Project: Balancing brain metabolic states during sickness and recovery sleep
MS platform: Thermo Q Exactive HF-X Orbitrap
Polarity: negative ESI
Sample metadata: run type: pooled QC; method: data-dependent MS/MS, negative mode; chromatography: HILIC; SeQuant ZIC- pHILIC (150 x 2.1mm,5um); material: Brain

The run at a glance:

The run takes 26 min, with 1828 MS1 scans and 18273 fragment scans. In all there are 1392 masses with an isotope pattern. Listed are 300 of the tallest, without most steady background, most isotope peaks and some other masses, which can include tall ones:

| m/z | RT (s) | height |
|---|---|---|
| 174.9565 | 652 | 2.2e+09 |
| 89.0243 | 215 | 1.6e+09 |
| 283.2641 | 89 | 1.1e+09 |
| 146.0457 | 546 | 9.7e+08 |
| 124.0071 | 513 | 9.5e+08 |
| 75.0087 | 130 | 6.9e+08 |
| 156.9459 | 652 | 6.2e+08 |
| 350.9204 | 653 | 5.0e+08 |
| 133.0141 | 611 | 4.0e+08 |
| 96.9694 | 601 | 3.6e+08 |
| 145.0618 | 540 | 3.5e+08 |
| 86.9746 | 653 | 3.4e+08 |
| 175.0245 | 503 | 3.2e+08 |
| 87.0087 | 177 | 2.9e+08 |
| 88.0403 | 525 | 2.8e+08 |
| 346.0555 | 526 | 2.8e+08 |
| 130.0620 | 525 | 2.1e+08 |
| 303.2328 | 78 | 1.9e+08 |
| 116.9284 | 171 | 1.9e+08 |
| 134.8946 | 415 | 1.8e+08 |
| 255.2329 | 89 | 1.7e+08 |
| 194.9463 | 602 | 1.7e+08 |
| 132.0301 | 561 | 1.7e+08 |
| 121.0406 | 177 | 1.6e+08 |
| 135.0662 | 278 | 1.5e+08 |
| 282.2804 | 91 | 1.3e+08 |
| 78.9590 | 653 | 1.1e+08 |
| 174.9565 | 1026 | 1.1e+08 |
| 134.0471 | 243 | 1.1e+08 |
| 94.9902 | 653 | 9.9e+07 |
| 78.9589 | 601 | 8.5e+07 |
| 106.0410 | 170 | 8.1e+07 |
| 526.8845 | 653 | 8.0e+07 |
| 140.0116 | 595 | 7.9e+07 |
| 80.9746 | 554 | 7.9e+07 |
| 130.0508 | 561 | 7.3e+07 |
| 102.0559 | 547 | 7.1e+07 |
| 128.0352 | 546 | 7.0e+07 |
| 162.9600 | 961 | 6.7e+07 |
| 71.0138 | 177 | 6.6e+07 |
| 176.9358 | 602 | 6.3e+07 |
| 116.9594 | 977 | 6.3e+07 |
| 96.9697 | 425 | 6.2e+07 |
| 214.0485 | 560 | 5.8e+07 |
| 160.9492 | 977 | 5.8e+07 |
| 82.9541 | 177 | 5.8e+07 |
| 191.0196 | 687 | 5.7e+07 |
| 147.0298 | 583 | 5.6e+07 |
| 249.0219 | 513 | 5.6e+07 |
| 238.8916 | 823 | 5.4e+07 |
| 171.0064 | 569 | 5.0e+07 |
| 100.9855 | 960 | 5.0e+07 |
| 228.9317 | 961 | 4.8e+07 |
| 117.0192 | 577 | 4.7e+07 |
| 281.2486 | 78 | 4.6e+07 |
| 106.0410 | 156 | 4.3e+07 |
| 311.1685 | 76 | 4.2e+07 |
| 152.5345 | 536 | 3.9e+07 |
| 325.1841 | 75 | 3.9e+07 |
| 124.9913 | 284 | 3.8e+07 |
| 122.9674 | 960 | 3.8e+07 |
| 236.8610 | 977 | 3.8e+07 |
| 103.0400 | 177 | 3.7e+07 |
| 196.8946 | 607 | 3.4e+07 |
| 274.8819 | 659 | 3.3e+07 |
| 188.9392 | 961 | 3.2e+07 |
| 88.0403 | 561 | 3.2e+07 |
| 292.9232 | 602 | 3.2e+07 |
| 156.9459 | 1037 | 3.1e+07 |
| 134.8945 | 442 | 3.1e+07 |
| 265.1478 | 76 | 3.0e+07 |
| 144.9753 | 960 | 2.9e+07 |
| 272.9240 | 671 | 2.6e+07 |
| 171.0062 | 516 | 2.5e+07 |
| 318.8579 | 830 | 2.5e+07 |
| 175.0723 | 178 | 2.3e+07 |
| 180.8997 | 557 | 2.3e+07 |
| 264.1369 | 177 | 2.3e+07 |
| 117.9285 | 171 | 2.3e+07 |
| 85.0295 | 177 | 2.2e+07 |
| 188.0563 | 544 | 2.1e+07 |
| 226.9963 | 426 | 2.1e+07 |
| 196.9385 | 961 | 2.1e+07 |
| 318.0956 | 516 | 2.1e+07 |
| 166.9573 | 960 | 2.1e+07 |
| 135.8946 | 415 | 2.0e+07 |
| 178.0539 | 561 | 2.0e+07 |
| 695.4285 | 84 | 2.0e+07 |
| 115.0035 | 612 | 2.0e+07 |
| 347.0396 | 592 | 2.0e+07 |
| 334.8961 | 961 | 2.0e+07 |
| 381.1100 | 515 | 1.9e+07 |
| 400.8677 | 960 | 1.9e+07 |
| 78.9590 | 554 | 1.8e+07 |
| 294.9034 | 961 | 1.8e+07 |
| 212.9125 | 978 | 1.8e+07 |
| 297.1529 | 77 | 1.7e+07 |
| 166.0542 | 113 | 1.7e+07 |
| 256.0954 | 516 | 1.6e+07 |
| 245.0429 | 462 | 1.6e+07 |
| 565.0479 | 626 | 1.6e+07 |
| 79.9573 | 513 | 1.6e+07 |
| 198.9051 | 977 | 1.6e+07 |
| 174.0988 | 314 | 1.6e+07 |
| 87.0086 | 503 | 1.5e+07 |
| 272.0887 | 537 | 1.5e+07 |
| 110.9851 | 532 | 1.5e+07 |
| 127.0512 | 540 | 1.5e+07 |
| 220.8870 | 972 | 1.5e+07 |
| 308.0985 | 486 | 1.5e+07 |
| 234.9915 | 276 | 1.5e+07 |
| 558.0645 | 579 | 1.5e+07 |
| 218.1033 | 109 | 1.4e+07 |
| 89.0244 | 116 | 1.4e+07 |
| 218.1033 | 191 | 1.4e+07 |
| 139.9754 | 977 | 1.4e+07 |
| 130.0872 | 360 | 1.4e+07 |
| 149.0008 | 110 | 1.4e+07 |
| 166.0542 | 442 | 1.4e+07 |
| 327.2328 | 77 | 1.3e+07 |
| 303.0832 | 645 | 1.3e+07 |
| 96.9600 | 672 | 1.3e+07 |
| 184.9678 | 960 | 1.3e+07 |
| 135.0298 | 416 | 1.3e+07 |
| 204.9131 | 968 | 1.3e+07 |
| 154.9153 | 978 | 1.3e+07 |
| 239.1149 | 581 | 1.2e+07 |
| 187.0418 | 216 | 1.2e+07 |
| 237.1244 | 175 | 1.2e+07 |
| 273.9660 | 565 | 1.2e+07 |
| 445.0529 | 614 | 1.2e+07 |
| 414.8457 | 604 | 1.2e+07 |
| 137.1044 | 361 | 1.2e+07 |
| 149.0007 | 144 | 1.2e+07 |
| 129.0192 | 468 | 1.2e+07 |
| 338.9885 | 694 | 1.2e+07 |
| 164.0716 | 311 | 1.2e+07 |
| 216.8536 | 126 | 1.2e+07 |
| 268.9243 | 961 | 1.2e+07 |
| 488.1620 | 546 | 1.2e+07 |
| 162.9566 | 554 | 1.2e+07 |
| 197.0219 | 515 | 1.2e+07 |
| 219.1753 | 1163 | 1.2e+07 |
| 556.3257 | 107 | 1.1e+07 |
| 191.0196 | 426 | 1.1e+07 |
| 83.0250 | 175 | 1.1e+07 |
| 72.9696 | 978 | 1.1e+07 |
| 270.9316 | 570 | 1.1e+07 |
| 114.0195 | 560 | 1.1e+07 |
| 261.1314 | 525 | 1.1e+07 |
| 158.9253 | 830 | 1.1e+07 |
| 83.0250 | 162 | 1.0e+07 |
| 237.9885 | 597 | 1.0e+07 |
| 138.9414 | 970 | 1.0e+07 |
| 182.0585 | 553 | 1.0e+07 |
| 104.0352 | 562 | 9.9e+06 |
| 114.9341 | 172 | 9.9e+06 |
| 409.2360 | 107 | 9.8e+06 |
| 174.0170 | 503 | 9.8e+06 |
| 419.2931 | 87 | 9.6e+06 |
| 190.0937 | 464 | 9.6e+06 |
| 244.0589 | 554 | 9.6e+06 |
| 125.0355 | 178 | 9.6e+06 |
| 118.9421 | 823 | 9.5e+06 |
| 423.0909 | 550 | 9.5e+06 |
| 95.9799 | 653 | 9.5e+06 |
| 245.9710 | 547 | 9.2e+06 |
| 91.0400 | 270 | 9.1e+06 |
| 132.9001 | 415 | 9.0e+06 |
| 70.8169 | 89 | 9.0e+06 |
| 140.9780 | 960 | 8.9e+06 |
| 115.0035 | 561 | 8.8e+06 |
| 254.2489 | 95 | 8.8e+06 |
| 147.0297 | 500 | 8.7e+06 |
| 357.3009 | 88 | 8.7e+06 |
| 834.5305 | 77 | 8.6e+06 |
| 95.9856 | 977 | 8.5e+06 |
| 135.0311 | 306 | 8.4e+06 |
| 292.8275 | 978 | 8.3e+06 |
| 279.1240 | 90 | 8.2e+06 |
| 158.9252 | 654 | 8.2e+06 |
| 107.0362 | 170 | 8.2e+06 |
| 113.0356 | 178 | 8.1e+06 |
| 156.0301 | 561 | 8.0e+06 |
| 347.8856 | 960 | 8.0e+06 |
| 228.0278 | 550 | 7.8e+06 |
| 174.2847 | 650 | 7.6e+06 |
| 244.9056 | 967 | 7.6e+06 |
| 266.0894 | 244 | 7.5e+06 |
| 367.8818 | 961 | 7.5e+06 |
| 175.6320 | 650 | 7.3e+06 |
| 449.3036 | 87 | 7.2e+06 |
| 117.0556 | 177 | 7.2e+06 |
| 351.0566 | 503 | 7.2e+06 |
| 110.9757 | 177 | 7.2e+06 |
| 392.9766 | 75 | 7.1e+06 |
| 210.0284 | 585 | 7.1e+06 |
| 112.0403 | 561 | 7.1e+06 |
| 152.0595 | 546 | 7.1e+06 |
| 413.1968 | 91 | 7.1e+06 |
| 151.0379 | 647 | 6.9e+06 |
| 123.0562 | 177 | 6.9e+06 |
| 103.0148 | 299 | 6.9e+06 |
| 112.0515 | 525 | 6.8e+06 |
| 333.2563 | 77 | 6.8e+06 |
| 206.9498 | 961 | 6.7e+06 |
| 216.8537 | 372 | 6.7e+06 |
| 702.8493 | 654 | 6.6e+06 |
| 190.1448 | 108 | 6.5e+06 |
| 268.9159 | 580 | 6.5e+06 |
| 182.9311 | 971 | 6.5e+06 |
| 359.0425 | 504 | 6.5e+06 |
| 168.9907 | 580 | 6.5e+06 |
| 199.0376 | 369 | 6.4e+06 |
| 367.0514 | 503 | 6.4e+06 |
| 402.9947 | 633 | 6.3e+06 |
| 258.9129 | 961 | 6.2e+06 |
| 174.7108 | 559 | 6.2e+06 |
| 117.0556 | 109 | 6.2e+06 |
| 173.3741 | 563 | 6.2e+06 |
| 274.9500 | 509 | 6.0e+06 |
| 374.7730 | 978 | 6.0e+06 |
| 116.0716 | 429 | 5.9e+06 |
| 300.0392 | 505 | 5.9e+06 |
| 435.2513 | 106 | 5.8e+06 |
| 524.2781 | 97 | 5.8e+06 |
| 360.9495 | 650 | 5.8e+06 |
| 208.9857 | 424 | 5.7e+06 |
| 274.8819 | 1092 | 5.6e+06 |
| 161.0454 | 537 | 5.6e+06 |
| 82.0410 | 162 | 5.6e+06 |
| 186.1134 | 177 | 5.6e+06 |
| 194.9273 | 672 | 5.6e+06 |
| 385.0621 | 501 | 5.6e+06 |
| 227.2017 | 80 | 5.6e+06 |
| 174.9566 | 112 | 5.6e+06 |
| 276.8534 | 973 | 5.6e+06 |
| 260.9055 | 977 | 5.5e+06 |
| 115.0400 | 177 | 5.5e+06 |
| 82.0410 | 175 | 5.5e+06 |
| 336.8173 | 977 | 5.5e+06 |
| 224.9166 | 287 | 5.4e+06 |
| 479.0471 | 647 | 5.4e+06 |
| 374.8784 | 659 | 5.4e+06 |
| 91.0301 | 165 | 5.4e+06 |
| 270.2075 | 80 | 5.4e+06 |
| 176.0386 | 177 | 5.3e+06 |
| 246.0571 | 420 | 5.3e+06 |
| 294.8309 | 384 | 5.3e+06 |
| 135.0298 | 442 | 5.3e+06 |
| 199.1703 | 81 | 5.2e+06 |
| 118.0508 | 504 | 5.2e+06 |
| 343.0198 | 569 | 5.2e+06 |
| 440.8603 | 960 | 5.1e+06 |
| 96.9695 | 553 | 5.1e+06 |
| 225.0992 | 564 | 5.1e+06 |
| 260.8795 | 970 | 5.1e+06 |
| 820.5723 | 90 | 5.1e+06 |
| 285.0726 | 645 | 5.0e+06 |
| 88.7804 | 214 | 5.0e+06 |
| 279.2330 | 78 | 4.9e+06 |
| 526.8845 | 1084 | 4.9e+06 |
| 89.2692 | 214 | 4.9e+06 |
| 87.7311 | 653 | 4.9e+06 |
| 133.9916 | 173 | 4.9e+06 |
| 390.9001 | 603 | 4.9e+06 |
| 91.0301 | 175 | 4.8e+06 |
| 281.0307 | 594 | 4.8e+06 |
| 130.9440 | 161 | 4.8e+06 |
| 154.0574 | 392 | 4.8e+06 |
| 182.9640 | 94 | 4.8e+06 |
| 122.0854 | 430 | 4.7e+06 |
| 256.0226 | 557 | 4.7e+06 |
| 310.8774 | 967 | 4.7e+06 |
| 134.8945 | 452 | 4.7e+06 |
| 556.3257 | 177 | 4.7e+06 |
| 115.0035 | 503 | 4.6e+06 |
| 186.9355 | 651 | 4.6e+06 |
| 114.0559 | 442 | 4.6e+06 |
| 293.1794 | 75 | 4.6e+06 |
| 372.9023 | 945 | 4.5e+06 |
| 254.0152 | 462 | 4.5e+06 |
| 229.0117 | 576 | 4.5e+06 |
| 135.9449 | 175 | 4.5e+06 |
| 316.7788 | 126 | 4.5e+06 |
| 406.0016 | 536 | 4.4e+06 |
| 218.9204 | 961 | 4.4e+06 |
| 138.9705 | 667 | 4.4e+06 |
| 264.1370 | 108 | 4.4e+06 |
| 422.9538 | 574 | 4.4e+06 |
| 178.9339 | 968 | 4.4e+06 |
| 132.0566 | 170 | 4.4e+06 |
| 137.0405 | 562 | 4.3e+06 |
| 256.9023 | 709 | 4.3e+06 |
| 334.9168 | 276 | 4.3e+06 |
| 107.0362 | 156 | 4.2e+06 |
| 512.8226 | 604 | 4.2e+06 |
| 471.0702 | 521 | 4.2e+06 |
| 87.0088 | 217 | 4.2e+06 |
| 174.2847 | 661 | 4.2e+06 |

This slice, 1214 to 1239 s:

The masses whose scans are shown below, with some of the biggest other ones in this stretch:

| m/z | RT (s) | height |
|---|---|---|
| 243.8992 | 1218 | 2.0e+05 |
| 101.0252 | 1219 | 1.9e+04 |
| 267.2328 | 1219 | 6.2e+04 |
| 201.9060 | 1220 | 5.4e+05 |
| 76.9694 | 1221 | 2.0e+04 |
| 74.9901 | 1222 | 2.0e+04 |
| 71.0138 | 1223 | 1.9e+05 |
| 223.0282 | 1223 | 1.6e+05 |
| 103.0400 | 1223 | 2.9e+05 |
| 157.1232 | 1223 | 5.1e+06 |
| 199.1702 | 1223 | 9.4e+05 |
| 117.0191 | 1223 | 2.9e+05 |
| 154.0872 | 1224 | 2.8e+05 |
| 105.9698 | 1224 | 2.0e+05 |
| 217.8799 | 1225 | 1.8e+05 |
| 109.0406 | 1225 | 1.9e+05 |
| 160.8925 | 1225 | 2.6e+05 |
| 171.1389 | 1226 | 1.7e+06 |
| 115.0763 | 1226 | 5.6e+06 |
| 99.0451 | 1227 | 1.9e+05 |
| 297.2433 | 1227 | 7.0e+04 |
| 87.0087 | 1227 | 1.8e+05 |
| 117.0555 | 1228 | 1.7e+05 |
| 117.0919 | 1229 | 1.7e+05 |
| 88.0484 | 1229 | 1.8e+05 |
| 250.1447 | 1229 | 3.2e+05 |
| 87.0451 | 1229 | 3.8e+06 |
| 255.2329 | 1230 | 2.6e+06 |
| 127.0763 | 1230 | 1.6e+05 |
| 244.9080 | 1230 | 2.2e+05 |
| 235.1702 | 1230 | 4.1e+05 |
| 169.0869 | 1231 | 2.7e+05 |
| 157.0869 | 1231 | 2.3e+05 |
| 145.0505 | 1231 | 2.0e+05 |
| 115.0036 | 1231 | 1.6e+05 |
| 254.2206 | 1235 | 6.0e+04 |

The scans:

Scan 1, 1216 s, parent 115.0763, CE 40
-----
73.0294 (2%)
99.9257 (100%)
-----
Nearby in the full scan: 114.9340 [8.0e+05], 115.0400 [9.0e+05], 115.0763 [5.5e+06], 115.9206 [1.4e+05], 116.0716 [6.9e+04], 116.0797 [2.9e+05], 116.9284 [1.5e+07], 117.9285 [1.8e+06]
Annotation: Tentative composition C6H11O2-. Some main peaks are unassigned, so the spectrum may be mixed.

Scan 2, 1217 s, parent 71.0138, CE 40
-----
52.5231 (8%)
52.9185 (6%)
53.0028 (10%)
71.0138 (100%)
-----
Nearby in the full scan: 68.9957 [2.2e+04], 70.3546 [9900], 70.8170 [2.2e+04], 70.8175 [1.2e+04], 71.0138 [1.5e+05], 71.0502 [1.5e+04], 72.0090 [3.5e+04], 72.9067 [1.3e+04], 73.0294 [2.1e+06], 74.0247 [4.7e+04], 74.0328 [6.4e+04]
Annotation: The ion is C3H3O2-. May be an in-source fragment.

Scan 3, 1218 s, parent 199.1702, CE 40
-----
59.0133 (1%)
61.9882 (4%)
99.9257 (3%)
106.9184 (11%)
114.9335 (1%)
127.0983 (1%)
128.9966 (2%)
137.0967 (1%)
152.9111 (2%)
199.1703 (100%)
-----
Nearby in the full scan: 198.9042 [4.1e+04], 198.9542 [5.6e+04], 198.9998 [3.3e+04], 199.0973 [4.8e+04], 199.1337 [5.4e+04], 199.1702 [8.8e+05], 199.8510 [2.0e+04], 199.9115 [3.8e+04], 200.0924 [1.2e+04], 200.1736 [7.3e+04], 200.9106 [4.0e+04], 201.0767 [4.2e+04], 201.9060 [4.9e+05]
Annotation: The ion is C12H23O2-.

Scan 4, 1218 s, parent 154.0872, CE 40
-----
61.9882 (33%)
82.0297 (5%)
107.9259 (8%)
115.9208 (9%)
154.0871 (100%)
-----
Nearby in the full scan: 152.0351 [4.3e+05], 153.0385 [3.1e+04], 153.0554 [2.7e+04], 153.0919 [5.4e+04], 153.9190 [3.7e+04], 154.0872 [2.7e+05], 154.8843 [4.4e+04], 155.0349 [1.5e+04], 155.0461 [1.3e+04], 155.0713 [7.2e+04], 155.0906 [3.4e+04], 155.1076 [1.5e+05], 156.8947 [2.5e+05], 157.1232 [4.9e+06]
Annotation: Tentative composition C8H12NO2-. A better scan would help confirm this.

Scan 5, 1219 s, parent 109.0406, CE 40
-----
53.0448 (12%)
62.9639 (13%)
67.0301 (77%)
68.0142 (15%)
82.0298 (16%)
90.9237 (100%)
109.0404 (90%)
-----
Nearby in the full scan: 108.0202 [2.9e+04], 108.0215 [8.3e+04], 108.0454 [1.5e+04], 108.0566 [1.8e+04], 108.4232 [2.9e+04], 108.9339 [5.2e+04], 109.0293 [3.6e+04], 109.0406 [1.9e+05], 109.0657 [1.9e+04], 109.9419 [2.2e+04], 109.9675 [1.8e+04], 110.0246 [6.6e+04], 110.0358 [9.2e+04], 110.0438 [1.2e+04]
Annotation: C5H5N2O-; most likely C5H6N2O as [M-H]-. No structure assigned.

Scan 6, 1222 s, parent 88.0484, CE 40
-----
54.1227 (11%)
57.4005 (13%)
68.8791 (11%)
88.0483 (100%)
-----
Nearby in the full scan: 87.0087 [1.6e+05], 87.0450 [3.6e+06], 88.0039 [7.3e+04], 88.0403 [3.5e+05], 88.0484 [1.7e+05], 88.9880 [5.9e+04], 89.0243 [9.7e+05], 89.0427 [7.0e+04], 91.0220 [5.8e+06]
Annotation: Tentative composition C4H7O2-. The selected precursor is its M+1 isotope peak. The spectrum may be mixed.

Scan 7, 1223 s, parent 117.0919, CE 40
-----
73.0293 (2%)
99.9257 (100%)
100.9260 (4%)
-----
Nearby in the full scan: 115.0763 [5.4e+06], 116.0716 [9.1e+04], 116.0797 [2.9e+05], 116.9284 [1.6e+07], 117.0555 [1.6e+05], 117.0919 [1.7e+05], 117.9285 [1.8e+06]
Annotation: Tentative composition C6H13O2-. The spectrum may be mixed.

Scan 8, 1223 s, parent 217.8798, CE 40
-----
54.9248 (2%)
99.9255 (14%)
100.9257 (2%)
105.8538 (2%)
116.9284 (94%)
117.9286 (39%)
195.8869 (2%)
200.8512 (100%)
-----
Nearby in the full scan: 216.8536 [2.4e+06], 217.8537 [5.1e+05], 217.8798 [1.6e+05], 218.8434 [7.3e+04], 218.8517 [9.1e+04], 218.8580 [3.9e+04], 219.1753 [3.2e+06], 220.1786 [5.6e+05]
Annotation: Reads as inorganic or metal-containing ion. The spectrum may be mixed.

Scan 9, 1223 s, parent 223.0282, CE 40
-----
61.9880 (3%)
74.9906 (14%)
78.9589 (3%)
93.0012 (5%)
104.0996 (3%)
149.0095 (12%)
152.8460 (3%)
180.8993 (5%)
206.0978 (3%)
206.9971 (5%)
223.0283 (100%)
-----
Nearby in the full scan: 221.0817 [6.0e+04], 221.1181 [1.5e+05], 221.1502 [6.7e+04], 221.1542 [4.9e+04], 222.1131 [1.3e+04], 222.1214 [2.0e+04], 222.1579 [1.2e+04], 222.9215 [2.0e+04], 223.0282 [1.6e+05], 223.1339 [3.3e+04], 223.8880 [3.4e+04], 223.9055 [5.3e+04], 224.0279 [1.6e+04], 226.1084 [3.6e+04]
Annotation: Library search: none. Candidate ion formulas, none certain: C7H11O6S- 0.36.

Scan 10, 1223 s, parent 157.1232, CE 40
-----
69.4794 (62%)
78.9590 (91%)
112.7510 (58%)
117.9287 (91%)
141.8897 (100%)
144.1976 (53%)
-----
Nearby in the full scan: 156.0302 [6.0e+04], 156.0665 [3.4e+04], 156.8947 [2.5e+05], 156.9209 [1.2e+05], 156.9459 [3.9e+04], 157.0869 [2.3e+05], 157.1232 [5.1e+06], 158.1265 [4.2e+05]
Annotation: The ion is C9H17O2-. Some main peaks are unassigned, so the spectrum may be mixed.

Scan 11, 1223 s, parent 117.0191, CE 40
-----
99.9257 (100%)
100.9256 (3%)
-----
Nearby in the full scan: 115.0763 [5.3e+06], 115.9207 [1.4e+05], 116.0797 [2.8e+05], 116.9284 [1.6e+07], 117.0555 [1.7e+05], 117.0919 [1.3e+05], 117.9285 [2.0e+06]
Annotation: The ion is C4H5O4-. The spectrum may be mixed.

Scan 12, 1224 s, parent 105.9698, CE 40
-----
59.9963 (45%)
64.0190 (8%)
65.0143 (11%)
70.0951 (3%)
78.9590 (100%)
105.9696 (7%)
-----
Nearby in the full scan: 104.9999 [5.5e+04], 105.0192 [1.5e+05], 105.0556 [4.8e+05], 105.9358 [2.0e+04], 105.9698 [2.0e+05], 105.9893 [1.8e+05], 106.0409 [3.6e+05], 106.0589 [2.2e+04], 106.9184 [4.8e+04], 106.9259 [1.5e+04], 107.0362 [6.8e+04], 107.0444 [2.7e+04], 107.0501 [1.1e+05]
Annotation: The ion is CHNO3P-. Another ion of the same compound would help confirm this.
Assigned peaks: 78.9590: O3P- loss of HCN; 105.9696: CHNO3P- (precursor)

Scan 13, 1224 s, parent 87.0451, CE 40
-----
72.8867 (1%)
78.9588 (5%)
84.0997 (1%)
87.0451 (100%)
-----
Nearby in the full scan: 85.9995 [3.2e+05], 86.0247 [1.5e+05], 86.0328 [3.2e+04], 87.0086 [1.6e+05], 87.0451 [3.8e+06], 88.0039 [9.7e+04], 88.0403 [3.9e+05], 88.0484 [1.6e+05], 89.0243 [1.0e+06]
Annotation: The ion is C4H7O2-.

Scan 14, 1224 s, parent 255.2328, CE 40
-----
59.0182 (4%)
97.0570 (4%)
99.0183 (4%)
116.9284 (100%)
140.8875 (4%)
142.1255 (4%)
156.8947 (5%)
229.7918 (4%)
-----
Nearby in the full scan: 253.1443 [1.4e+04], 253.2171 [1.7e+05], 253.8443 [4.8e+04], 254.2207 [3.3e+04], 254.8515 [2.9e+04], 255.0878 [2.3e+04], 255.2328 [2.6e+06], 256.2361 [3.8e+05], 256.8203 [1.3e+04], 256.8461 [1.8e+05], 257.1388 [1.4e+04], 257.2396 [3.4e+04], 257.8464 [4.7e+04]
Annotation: Tentative composition C16H31O2-. Some main peaks are unassigned, so the spectrum may be mixed.

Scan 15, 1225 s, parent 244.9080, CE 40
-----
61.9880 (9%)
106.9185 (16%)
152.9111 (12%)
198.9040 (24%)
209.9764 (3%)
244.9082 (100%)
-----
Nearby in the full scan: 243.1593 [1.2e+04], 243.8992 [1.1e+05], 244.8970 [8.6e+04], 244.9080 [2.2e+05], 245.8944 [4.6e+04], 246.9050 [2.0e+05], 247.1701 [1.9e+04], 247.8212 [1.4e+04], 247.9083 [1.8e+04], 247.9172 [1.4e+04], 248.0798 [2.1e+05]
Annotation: Reads as inorganic or metal-containing ion.

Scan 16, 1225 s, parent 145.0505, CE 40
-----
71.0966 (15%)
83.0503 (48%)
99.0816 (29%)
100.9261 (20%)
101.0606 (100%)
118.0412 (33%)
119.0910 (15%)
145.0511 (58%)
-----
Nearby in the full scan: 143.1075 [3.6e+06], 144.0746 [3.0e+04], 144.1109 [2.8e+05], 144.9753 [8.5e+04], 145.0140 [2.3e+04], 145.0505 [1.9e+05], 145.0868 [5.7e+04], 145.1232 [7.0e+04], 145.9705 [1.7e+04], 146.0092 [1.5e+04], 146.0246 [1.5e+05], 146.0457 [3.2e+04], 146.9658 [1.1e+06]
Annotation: The ion is C6H9O4-. Likely class: Fatty Acyls.
Assigned peaks: 83.0503: C5H7O- loss of CH2O3; 101.0606: C5H9O2- loss of CO2; 145.0511: C6H9O4- (precursor)

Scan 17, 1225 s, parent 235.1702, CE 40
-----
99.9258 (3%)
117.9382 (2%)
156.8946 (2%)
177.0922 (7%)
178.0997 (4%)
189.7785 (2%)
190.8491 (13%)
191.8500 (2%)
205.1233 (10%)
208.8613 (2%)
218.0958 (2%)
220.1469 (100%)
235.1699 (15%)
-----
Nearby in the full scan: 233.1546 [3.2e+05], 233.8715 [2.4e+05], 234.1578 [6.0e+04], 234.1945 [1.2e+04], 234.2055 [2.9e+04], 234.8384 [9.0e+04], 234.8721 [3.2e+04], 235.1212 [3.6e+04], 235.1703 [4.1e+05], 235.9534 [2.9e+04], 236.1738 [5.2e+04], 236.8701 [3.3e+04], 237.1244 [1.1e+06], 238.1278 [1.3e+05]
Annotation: C15H23O2-; most likely C15H24O2 as [M-H]-. No structure assigned.
Assigned peaks: 177.0922: C11H13O2- loss of C4H10; 205.1233: C13H17O2- loss of C2H6; 220.1469: C14H20O2-•; 235.1699: C15H23O2- (precursor)
Possible structures for C15H24O2 [M-H]- (probability): 2,6-di-tert-butyl-4-methoxyphenol, COc1cc(C(C)(C)C)c(O)c(C(C)(C)C)c1, p=31%; 2,5-Di-tert-butyl-4-methoxyphenol, COc1cc(C(C)(C)C)c(O)cc1C(C)(C)C, p=16%; something else, p=53%

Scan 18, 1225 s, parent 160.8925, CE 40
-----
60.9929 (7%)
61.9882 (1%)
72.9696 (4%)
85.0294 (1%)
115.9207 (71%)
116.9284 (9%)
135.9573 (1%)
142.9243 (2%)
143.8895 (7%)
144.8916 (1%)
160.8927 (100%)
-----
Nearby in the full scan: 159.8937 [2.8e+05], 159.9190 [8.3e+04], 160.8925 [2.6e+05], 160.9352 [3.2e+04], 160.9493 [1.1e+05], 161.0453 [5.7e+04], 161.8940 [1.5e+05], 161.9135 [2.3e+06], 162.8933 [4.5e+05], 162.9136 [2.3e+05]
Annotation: Reads as inorganic or metal-containing ion.

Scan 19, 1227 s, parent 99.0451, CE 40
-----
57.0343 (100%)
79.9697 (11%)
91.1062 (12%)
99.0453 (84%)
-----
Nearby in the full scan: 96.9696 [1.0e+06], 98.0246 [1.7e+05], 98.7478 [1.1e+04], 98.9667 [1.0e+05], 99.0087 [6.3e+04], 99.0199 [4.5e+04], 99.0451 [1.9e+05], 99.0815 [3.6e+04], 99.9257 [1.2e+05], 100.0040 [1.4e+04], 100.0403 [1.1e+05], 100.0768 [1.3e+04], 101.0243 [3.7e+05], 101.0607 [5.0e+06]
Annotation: C5H7O2-; most likely C5H8O2 as [M-H]-. No structure assigned.
Assigned peaks: 57.0343: C3H5O- loss of C2H2O; 99.0453: C5H7O2- (precursor)
Possible structures for C5H8O2 [M-H]- (probability): 4-hydroxy-3-penten-2-one, CC(=O)C=C(C)O, p=15%; Acetylacetone, CC(=O)CC(C)=O, p=9%; CCC(=O)C(C)=O, p=4%; something else, p=72%

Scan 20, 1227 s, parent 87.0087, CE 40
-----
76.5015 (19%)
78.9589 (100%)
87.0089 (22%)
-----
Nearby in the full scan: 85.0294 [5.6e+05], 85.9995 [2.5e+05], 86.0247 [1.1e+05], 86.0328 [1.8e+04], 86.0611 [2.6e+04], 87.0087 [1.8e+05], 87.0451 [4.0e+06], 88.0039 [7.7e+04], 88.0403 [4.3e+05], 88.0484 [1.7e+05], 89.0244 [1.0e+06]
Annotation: The ion is C3H3O3-. A better scan would help confirm this. The spectrum may be mixed.

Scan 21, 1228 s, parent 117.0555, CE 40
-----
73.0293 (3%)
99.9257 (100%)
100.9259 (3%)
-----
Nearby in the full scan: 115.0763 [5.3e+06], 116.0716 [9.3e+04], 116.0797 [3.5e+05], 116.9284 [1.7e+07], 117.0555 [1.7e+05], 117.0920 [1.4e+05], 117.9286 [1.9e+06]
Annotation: The ion is C5H9O3-. Another ion of the same compound would help confirm this. The spectrum may be mixed.

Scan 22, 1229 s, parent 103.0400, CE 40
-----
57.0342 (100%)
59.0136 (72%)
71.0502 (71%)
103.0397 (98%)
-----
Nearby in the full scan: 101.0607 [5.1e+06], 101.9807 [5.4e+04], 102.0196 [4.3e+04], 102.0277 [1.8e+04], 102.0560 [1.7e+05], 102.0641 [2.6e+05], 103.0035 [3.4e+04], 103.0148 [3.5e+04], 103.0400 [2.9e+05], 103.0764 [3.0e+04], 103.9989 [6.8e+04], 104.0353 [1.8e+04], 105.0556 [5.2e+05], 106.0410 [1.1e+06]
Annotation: The ion is C4H7O3-.
Assigned peaks: 57.0342: C3H5O- loss of CH2O2; 59.0136: C2H3O2- loss of C2H4O; 103.0397: C4H7O3- (precursor)

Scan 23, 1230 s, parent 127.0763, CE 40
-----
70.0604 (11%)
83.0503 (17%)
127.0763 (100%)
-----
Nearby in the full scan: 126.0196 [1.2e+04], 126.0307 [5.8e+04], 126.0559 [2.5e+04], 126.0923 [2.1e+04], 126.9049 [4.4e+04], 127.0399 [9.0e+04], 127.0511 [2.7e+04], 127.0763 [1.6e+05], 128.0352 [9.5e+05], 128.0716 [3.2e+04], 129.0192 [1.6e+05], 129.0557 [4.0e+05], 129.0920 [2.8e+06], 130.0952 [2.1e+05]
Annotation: C7H11O2-; most likely C7H12O2 as [M-H]-. No structure assigned. A better scan would help confirm this. The spectrum may be mixed.
Assigned peaks: 83.0503: C5H7O- loss of C2H4O; 127.0763: C7H11O2- (precursor)

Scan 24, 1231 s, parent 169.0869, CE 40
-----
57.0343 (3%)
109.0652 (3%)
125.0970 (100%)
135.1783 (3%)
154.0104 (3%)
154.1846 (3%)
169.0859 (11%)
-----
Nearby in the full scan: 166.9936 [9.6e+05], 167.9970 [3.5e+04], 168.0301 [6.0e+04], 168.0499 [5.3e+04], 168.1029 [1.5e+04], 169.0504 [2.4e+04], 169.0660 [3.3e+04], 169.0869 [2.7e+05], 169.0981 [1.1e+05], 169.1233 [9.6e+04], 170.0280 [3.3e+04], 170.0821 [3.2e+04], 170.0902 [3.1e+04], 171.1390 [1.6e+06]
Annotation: C9H13O3-; most likely C9H14O3 as [M-H]-. No structure assigned.
Assigned peaks: 125.0970: C8H13O- loss of CO2; 169.0859: C9H13O3- (precursor)
Possible structures for C9H14O3 [M-H]- (probability): 1,2,2-trimethyl-4-oxocyclopentane-1-carboxylic acid, CC1(C)CC(=O)CC1(C)C(=O)O, p=6%; CC(=O)C1CC(C(=O)O)C1(C)C, p=6%; 2,2-dimethyl-4-oxocyclohexane-1-carboxylic acid, CC1(C)CC(=O)CCC1C(=O)O, p=3%; something else, p=85%

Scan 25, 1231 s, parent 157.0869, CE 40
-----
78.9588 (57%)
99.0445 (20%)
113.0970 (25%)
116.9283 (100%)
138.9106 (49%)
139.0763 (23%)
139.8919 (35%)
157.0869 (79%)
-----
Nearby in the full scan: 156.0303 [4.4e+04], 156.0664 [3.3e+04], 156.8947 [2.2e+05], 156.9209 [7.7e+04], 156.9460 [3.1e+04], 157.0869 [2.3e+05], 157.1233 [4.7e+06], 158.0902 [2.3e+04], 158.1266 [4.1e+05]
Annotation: C8H13O3-; most likely C8H14O3 as [M-H]-. No structure assigned. The spectrum may be mixed.

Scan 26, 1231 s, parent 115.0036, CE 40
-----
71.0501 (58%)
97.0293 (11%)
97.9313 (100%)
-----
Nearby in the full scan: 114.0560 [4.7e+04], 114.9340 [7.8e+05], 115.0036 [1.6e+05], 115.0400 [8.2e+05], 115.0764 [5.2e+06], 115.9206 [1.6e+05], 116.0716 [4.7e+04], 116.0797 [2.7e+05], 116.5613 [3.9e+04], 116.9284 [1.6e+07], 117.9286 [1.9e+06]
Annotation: The ion is C4H3O4-. The spectrum may be mixed.

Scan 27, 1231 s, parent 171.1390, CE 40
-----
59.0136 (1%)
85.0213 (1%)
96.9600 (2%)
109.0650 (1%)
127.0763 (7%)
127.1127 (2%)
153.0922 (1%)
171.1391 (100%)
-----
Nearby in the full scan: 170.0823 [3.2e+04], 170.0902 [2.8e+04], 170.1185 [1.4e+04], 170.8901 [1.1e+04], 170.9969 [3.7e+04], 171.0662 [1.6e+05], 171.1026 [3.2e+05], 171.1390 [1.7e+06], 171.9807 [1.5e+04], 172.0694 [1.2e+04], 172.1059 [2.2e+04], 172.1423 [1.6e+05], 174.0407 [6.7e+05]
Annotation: C10H19O2-; most likely C10H20O2 as [M-H]-. No structure assigned.
Assigned peaks: 59.0136: C2H3O2-; 109.0650: C7H9O-; 127.0763: C7H11O2- loss of C3H8; 127.1127: C8H15O- loss of C2H4O; 171.1391: C10H19O2- (precursor)

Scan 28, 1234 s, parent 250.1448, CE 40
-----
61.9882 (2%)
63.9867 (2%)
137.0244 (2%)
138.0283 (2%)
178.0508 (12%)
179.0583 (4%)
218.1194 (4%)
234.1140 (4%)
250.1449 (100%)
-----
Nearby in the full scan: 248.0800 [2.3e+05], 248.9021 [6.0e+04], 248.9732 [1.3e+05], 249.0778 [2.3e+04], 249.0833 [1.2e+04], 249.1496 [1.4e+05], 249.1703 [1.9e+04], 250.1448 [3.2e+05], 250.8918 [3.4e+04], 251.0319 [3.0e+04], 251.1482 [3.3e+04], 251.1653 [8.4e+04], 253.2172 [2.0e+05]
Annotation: The ion is C14H20NO3-.
Assigned peaks: 137.0244: C7H5O3-; 178.0508: C9H8NO3- loss of C5H12; 179.0583: C9H9NO3-•; 218.1194: C13H16NO2- loss of CH4O; 234.1140: C13H16NO3- loss of CH4; 250.1449: C14H20NO3- (precursor)

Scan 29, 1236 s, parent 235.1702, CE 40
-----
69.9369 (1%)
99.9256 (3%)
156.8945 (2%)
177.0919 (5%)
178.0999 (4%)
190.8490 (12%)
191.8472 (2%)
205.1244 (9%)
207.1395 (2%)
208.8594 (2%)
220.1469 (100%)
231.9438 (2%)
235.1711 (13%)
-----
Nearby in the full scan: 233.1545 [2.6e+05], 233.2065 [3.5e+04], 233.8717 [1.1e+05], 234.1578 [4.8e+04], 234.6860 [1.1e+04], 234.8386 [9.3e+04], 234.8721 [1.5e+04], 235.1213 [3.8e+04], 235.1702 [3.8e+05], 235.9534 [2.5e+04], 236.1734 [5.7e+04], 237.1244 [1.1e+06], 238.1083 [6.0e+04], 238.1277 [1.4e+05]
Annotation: C15H23O2-; most likely C15H24O2 as [M-H]-. No structure assigned.
Assigned peaks: 177.0919: C11H13O2- loss of C4H10; 220.1469: C14H20O2-•; 235.1711: C15H23O2- (precursor)
Possible structures for C15H24O2 [M-H]- (probability): 2,6-di-tert-butyl-4-methoxyphenol, COc1cc(C(C)(C)C)c(O)c(C(C)(C)C)c1, p=31%; 2,5-Di-tert-butyl-4-methoxyphenol, COc1cc(C(C)(C)C)c(O)cc1C(C)(C)C, p=16%; something else, p=53%

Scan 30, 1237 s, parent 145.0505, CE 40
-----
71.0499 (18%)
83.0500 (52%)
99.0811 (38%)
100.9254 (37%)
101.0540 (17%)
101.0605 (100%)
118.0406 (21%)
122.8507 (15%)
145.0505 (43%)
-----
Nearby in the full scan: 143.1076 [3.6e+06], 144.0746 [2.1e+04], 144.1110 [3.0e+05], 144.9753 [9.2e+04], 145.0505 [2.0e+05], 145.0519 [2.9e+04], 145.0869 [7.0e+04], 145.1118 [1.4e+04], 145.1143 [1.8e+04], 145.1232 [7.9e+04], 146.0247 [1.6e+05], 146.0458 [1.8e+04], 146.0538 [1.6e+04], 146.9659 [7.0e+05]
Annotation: The ion is C6H9O4-. Likely class: Fatty Acyls.
Assigned peaks: 71.0499: C4H7O- loss of C2H2O3; 83.0500: C5H7O- loss of CH2O3; 101.0605: C5H9O2- loss of CO2; 145.0505: C6H9O4- (precursor)

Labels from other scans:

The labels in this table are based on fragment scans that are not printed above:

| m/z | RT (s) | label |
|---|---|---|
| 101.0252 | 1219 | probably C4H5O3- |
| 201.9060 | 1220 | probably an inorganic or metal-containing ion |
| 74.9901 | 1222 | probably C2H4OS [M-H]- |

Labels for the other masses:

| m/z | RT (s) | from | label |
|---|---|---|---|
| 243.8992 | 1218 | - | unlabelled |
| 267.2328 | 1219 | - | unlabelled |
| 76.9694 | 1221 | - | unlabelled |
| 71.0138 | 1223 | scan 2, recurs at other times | probably C3H3O2- (perhaps background, or a peak's tail) |
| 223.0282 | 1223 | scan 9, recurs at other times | unlabelled (perhaps background, or a peak's tail) |
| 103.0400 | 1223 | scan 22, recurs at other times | C4H7O3- (perhaps background, or a peak's tail) |
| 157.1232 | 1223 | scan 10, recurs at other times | probably C9H17O2- (the spectrum may be mixed) (perhaps background, or a peak's tail) |
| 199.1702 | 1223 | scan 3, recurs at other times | probably C12H23O2- (perhaps background, or a peak's tail) |
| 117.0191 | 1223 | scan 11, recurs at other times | probably C4H5O4- (the spectrum may be mixed) (perhaps background, or a peak's tail) |
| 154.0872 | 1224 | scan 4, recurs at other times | tentatively C8H12NO2- (perhaps background, or a peak's tail) |
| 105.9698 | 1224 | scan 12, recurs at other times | probably CHNO3P- (perhaps background, or a peak's tail) |
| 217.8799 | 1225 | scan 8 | probably an inorganic or metal-containing ion |
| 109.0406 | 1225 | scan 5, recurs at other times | probably C5H6N2O [M-H]- (perhaps background, or a peak's tail) |
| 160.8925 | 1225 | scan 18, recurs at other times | probably an inorganic or metal-containing ion (perhaps background, or a peak's tail) |
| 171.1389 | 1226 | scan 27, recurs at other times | probably C10H20O2 [M-H]- (perhaps background, or a peak's tail) |
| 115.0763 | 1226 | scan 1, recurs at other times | tentatively C6H11O2- (the spectrum may be mixed) (perhaps background, or a peak's tail) |
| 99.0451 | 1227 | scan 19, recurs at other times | probably C5H8O2 [M-H]- (perhaps background, or a peak's tail) |
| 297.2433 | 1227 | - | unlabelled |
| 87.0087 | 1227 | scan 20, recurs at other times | probably C3H3O3- (the spectrum may be mixed) (perhaps background, or a peak's tail) |
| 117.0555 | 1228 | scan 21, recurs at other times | probably C5H9O3- (the spectrum may be mixed) (perhaps background, or a peak's tail) |
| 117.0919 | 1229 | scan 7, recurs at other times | tentatively C6H13O2- (the spectrum may be mixed) (perhaps background, or a peak's tail) |
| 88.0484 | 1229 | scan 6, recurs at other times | perhaps an isotope peak of C4H7O2- (perhaps background, or a peak's tail) |
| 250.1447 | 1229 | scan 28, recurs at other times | C14H20NO3- (perhaps background, or a peak's tail) |
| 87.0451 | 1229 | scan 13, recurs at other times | probably C4H7O2- (perhaps background, or a peak's tail) |
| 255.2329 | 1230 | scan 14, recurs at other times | tentatively C16H31O2- (the spectrum may be mixed) (perhaps background, or a peak's tail) |
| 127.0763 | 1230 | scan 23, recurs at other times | probably C7H12O2 [M-H]- (the spectrum may be mixed) (perhaps background, or a peak's tail) |
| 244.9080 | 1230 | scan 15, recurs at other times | probably an inorganic or metal-containing ion (perhaps background, or a peak's tail) |
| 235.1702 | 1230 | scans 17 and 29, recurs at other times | probably C15H24O2 [M-H]- (perhaps background, or a peak's tail) |
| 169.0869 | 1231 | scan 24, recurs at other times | probably C9H14O3 [M-H]- (perhaps background, or a peak's tail) |
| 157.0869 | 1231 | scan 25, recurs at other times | probably C8H14O3 [M-H]- (the spectrum may be mixed) (perhaps background, or a peak's tail) |
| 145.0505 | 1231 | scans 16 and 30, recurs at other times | C6H9O4- (perhaps background, or a peak's tail) |
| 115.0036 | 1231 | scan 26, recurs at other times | probably C4H3O4- (the spectrum may be mixed) (perhaps background, or a peak's tail) |
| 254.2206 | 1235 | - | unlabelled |